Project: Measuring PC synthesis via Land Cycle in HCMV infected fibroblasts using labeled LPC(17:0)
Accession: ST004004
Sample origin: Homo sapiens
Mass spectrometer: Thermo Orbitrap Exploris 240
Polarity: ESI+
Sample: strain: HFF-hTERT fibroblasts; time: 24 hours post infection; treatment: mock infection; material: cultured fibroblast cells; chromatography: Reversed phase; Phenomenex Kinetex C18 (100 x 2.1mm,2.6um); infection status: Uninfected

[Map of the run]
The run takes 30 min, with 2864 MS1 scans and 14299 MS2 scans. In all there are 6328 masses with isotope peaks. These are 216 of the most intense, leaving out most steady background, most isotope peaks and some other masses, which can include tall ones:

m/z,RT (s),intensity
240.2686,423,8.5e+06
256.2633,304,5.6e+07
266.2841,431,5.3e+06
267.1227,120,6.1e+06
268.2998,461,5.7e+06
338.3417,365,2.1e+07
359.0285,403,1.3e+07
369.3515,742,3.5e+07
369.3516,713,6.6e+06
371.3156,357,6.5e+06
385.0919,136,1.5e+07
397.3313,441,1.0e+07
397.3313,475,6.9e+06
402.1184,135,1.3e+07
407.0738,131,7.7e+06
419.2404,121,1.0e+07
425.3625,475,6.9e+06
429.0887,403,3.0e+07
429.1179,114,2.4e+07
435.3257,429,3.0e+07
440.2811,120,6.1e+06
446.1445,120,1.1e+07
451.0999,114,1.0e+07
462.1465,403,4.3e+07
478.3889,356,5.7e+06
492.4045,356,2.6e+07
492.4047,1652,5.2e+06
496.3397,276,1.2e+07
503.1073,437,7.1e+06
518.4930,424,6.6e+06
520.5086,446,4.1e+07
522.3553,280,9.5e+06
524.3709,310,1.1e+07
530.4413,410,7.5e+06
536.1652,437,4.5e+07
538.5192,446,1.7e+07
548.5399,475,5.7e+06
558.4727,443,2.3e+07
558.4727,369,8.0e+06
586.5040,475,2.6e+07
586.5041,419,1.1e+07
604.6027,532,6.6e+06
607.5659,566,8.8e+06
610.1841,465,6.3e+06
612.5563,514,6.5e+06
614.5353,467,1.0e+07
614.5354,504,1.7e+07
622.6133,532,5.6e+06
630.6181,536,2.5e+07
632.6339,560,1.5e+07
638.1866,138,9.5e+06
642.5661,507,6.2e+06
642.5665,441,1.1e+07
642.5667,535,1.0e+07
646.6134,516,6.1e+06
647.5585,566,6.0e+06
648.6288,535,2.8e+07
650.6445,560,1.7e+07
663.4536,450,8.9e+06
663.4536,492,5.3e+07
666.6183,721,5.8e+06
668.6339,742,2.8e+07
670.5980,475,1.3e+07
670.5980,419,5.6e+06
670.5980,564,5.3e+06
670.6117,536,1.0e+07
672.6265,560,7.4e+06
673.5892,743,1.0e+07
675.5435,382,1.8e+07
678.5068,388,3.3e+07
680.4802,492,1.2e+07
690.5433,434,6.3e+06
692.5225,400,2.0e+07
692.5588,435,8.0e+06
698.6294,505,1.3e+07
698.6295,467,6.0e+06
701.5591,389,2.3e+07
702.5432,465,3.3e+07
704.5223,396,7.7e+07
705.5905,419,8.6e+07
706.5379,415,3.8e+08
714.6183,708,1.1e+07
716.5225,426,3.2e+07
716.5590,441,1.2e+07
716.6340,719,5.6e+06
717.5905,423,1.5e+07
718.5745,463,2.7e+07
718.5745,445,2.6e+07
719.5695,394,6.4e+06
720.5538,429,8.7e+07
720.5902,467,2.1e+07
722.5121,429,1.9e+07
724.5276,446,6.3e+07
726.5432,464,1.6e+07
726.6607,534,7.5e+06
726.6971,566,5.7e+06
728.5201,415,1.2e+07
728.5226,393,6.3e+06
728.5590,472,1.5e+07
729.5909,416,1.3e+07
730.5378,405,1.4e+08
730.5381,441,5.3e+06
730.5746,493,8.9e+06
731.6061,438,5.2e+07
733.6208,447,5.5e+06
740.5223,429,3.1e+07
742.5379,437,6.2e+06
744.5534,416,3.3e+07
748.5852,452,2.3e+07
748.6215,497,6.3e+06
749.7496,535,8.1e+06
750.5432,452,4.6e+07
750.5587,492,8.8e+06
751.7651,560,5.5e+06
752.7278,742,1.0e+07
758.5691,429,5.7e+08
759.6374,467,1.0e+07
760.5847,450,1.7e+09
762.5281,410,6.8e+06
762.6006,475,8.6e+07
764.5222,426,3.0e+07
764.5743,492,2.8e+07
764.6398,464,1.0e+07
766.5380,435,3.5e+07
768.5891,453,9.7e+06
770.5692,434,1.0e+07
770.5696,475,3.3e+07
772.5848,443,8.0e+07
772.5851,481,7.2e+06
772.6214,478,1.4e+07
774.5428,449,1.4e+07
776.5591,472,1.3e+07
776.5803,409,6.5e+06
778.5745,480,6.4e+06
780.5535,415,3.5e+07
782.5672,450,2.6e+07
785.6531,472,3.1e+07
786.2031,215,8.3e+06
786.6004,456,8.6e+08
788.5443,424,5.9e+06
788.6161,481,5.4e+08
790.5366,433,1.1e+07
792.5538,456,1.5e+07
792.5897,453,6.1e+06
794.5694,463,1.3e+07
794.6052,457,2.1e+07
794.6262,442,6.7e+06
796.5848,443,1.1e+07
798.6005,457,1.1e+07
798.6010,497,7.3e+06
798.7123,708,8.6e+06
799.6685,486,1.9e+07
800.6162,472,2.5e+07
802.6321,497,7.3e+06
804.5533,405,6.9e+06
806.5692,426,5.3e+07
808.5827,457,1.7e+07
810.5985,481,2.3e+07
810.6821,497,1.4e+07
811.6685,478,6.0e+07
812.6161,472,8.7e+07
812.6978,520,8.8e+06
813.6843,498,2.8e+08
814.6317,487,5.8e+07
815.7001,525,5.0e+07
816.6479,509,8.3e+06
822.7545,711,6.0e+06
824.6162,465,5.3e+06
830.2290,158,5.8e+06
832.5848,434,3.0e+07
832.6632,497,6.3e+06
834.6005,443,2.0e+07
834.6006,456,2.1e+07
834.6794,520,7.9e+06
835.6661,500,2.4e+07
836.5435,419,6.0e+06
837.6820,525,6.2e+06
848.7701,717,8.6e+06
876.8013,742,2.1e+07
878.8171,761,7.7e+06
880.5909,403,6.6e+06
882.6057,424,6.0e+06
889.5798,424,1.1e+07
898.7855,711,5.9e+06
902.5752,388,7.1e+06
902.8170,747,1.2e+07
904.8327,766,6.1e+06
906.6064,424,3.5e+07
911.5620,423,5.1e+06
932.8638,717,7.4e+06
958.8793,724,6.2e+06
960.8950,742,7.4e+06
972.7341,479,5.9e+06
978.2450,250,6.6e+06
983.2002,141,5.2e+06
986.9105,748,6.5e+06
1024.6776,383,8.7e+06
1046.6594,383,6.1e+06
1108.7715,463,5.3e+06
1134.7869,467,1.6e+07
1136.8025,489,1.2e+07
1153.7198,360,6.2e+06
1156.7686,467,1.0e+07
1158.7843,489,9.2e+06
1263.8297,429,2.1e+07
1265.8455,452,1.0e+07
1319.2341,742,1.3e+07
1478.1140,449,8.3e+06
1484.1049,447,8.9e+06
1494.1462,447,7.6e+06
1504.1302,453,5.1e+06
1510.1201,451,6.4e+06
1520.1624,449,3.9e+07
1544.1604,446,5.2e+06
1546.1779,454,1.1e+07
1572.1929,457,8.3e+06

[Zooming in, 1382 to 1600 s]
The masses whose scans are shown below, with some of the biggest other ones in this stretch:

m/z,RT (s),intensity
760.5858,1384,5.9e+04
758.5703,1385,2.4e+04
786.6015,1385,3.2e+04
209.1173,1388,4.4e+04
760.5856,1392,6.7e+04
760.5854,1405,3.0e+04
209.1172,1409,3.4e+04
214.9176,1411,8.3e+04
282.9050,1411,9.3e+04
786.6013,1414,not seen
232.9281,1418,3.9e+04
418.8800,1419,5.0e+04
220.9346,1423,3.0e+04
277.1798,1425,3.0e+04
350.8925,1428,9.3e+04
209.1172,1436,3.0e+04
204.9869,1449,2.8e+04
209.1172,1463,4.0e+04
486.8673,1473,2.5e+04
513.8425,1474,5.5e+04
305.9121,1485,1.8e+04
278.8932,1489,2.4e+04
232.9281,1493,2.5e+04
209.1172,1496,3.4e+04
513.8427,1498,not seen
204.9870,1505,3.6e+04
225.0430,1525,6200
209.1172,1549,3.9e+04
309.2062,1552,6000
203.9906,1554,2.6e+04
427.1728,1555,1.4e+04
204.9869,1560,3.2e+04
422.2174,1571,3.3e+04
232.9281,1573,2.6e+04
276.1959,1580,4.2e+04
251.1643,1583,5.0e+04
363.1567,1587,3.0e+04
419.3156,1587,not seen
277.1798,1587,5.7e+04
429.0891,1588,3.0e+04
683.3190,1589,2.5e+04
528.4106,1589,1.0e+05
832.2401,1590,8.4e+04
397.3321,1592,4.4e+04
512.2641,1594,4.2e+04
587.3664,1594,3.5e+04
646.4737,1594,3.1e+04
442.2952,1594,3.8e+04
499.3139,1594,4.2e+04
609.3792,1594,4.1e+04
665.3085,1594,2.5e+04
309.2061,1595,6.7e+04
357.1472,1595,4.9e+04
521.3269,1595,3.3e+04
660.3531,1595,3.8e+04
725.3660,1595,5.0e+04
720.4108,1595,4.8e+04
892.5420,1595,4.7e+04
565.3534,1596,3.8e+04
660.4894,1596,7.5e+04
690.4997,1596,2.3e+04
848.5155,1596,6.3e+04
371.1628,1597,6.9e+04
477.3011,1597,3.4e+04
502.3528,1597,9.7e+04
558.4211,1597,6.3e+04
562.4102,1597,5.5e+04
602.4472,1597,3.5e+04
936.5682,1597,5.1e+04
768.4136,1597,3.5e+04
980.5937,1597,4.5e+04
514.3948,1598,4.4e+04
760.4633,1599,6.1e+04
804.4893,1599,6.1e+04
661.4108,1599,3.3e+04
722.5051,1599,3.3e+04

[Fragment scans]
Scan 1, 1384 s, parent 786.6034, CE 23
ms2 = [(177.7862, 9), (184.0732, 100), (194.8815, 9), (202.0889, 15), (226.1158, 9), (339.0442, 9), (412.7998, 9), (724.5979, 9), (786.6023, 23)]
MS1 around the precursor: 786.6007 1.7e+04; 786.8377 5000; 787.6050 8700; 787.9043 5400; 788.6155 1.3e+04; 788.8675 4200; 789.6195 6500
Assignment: Level 3: PC 36:2 | C44H84NO8P | [M+H]+. Sum composition; the individual chains are not resolved.
Fragment ions: 184.0732 = C5H15NO4P+ | 786.6023 = precursor

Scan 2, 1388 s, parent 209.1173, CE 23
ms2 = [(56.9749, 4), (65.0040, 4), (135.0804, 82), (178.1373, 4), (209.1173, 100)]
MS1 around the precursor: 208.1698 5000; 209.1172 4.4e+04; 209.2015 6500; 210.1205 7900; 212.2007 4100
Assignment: The ion is C12H17O3+.
Fragment ions: 135.0804 = C9H11O+ (loss of C3H6O2) | 209.1173 = precursor

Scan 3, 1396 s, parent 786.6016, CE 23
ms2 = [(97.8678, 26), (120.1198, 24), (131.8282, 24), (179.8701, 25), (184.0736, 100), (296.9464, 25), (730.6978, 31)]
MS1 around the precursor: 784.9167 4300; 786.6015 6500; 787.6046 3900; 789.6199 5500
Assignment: Fragments are those of a phosphatidylcholine. Mass fits PC 36:2, C44H84NO8P, as [M+H]+.
Fragment ions: 184.0736 = C5H15NO4P+

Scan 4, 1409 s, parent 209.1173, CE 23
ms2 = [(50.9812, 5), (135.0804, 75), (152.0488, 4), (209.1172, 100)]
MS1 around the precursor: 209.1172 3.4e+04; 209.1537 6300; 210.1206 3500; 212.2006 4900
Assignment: The ion is C12H17O3+.
Fragment ions: 135.0804 = C9H11O+ (loss of C3H6O2) | 209.1172 = precursor

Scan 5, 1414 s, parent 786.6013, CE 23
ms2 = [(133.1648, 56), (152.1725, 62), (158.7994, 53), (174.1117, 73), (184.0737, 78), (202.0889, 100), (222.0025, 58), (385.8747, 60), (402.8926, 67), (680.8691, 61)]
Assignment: Lipid: PC 36:2 (C44H84NO8P, [M+H]+).
Fragment ions: 174.1117 = C8H16NO3+ | 184.0737 = C5H15NO4P+

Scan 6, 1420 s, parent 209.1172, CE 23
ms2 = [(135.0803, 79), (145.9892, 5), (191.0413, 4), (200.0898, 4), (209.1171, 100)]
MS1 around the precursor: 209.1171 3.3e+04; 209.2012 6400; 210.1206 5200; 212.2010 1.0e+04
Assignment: The ion is C12H17O3+.
Fragment ions: 135.0803 = C9H11O+ (loss of C3H6O2) | 209.1171 = precursor

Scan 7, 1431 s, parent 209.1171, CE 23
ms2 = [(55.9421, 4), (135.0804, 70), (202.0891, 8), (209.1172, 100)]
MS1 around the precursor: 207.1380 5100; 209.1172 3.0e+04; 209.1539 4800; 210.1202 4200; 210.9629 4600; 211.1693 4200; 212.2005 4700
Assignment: The ion is C12H17O3+.
Fragment ions: 135.0804 = C9H11O+ (loss of C3H6O2) | 209.1172 = precursor

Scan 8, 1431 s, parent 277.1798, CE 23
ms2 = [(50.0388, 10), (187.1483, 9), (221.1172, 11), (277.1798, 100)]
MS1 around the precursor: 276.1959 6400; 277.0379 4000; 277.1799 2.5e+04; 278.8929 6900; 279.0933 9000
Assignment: The ion is C17H25O3+.
Fragment ions: 187.1483 = C14H19+ (loss of C3H6O3) | 221.1172 = C13H17O3+ (loss of C4H8) | 277.1798 = precursor

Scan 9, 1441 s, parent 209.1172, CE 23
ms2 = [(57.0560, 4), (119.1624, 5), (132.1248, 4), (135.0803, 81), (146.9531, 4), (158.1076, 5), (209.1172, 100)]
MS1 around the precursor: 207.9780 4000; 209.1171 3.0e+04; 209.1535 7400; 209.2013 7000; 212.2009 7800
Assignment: The ion is C12H17O3+.
Fragment ions: 135.0803 = C9H11O+ (loss of C3H6O2) | 209.1172 = precursor

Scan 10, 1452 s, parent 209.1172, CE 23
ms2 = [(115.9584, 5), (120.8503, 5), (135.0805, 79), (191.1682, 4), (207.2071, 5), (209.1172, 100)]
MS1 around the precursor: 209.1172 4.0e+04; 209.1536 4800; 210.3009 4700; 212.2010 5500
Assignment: The ion is C12H17O3+.
Fragment ions: 135.0805 = C9H11O+ (loss of C3H6O2) | 209.1172 = precursor

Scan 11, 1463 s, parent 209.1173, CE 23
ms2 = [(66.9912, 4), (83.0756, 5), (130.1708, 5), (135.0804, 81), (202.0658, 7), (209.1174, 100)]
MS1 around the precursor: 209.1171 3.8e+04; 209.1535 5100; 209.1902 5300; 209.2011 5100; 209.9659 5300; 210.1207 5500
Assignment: The ion is C12H17O3+.
Fragment ions: 135.0804 = C9H11O+ (loss of C3H6O2) | 209.1174 = precursor

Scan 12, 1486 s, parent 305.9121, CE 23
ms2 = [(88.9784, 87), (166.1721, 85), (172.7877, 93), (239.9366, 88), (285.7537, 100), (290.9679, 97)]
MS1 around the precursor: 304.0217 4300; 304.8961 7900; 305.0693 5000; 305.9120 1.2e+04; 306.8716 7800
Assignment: Likely inorganic or metal-containing ion.

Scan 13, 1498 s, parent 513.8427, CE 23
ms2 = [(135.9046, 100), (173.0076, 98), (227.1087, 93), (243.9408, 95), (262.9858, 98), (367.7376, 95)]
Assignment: Likely inorganic or metal-containing ion.

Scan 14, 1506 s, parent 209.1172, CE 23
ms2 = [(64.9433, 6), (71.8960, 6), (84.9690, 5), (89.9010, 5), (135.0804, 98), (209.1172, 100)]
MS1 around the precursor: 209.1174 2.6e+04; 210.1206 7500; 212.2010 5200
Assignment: The ion is C12H17O3+.
Fragment ions: 135.0804 = C9H11O+ (loss of C3H6O2) | 209.1172 = precursor

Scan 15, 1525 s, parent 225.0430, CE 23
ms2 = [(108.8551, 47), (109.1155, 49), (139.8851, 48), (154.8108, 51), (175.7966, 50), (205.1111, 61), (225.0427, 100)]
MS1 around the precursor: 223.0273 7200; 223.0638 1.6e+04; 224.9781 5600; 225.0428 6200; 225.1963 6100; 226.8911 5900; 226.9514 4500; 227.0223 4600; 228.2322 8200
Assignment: Likely inorganic or metal-containing ion. The spectrum may be mixed.

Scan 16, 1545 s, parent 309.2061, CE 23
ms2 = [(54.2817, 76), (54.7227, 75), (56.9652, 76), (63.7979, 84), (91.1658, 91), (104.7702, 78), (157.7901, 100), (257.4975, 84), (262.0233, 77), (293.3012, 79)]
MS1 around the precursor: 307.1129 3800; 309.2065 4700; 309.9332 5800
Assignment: Best ion formula, uncertain: C18H29O4+. Some main peaks are unassigned, so the spectrum may be mixed.

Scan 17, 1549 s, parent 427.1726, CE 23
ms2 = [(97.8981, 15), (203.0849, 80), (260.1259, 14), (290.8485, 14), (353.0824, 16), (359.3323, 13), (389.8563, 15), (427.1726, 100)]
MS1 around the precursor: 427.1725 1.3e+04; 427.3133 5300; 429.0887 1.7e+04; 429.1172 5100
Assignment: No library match. Formula candidates: C17H32O10P+, score 0.11.

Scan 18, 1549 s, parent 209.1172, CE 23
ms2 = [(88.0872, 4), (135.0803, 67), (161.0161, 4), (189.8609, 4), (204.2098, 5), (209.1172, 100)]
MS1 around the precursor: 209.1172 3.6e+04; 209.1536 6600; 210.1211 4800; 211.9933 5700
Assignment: The ion is C12H17O3+.
Fragment ions: 135.0803 = C9H11O+ (loss of C3H6O2) | 209.1172 = precursor

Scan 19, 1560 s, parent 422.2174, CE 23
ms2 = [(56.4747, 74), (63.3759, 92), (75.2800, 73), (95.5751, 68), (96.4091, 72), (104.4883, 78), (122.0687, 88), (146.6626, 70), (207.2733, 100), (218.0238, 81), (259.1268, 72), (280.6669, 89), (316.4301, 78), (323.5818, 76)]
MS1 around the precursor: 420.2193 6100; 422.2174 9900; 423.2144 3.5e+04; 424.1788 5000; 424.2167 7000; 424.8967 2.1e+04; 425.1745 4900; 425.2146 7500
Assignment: Best ion formula, uncertain: C22H32NO7+. Some main peaks are unassigned, so the spectrum may be mixed.

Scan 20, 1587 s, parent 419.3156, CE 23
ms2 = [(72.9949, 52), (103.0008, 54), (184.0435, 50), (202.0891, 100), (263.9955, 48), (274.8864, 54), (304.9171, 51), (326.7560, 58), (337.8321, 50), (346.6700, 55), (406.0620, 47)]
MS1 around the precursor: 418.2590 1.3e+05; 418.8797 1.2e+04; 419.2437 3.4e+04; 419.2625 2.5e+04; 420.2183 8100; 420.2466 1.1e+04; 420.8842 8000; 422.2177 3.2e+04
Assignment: Best ion formula, uncertain: C26H43O4+. A better scan would help confirm this. Some main peaks are unassigned, so the spectrum may be mixed.

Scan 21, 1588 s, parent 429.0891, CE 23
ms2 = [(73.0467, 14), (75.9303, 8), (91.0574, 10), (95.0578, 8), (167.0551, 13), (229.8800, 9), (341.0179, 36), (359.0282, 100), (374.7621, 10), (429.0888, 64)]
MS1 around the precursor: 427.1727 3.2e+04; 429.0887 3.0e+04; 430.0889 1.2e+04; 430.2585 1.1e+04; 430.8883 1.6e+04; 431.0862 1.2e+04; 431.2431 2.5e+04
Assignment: Likely siloxane background ion.

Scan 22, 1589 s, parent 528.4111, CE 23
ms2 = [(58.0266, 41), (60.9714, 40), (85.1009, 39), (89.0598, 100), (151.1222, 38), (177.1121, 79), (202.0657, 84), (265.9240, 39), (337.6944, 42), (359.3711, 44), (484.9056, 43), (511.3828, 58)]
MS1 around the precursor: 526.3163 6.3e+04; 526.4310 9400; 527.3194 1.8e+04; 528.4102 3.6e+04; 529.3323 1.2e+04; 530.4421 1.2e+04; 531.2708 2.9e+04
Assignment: Best ion formula, uncertain: C26H58NO9+.

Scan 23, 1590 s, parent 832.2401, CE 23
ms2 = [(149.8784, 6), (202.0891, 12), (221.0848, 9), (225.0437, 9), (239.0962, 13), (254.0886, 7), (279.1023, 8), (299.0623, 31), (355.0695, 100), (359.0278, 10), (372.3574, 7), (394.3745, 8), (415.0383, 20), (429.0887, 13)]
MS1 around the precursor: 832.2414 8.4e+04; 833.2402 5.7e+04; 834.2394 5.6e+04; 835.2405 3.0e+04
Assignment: Likely siloxane background ion.

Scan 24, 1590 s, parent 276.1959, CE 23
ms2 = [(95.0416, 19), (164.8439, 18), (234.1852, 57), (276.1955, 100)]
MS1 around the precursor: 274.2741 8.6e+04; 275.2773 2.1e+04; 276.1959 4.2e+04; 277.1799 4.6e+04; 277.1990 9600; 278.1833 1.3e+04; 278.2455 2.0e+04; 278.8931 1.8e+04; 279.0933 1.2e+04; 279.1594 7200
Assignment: Best ion formula, uncertain: C17H26NO2+.
Ranked candidates for C17H25NO2 [M+H]+: [3-[1-(1-methylpyrrolidin-3-yl)butyl]phenyl] acetate, CCCC(c1cccc(OC(C)=O)c1)C1CCN(C)C1 (9%) | N-(4-nonanoylphenyl)acetamide, CCCCCCCCC(=O)c1ccc(NC(C)=O)cc1 (5%) | N-(4-acetylphenyl)nonanamide, CCCCCCCCC(=O)Nc1ccc(C(C)=O)cc1 (4%) | not listed (82%)
Fragment ions: 234.1852 = C15H24NO+ (loss of C2H2O) | 276.1955 = precursor

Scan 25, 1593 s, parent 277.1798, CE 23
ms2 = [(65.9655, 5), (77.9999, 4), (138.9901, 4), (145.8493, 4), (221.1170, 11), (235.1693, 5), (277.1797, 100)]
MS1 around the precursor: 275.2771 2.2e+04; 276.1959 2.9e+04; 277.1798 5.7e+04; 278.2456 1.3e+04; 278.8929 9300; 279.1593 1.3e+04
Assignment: Best ion formula, uncertain: C17H25O3+.

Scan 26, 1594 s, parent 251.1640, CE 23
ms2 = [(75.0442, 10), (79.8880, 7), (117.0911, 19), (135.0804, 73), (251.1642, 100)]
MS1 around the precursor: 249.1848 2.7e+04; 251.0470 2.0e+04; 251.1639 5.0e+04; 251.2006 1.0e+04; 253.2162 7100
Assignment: The ion is C15H23O3+.
Fragment ions: 75.0442 = C3H7O2+ | 117.0911 = C6H13O2+ | 135.0804 = C9H11O+ | 251.1642 = precursor

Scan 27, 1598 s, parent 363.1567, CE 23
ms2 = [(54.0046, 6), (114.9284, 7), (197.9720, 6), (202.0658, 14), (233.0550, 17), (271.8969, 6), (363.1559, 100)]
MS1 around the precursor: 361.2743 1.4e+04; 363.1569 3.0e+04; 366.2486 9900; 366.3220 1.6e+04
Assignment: Best ion formula, uncertain: C21H24NaO4+. Another ion of the same compound would help confirm this.

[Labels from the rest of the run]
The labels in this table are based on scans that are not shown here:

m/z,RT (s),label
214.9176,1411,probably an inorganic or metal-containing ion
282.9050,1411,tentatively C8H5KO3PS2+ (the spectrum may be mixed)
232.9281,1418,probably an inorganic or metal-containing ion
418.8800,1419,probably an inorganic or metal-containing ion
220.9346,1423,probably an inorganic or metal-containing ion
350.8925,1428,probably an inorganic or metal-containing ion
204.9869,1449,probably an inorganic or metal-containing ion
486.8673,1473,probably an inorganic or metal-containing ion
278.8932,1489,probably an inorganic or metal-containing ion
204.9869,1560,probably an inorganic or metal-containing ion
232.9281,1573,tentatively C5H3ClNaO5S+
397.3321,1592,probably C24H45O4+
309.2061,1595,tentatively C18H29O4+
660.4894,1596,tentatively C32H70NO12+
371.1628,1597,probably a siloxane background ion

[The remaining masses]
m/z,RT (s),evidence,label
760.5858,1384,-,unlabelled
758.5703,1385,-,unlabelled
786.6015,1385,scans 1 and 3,"PC 36:2, C44H84NO8P [M+H]+"
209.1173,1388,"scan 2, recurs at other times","C12H17O3+ (perhaps background, or a peak's tail)"
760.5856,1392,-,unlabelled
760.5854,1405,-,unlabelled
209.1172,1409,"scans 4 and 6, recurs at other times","C12H17O3+ (perhaps background, or a peak's tail)"
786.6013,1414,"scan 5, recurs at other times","PC 36:2, C44H84NO8P [M+H]+ (not in the survey scan, so doubtful) (perhaps background, or a peak's tail)"
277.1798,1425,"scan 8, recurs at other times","C17H25O3+ (perhaps background, or a peak's tail)"
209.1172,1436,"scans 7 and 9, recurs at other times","C12H17O3+ (perhaps background, or a peak's tail)"
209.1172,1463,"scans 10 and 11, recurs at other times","C12H17O3+ (perhaps background, or a peak's tail)"
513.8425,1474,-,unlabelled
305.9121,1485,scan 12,probably an inorganic or metal-containing ion
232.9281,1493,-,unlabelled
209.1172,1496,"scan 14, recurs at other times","C12H17O3+ (perhaps background, or a peak's tail)"
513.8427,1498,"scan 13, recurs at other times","probably an inorganic or metal-containing ion (not in the survey scan, so doubtful) (perhaps background, or a peak's tail)"
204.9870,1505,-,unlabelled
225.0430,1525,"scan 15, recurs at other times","probably an inorganic or metal-containing ion (perhaps background, or a peak's tail)"
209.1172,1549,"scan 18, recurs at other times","C12H17O3+ (perhaps background, or a peak's tail)"
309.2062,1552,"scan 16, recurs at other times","tentatively C18H29O4+ (the spectrum may be mixed) (perhaps background, or a peak's tail)"
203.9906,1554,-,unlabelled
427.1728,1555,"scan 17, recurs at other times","unlabelled (perhaps background, or a peak's tail)"
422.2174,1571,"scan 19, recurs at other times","tentatively C22H32NO7+ (the spectrum may be mixed) (perhaps background, or a peak's tail)"
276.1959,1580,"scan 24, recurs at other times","tentatively C17H26NO2+ (perhaps background, or a peak's tail)"
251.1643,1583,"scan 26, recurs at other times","C15H23O3+ (perhaps background, or a peak's tail)"
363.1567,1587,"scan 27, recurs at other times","tentatively C21H24NaO4+ (perhaps background, or a peak's tail)"
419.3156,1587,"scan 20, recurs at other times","tentatively C26H43O4+ (the spectrum may be mixed) (not in the survey scan, so doubtful) (perhaps background, or a peak's tail)"
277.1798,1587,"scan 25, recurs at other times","tentatively C17H25O3+ (perhaps background, or a peak's tail)"
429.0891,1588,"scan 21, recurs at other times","probably a siloxane background ion (perhaps background, or a peak's tail)"
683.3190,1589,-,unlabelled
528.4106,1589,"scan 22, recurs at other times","tentatively C26H58NO9+ (perhaps background, or a peak's tail)"
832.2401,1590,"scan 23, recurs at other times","probably a siloxane background ion (perhaps background, or a peak's tail)"
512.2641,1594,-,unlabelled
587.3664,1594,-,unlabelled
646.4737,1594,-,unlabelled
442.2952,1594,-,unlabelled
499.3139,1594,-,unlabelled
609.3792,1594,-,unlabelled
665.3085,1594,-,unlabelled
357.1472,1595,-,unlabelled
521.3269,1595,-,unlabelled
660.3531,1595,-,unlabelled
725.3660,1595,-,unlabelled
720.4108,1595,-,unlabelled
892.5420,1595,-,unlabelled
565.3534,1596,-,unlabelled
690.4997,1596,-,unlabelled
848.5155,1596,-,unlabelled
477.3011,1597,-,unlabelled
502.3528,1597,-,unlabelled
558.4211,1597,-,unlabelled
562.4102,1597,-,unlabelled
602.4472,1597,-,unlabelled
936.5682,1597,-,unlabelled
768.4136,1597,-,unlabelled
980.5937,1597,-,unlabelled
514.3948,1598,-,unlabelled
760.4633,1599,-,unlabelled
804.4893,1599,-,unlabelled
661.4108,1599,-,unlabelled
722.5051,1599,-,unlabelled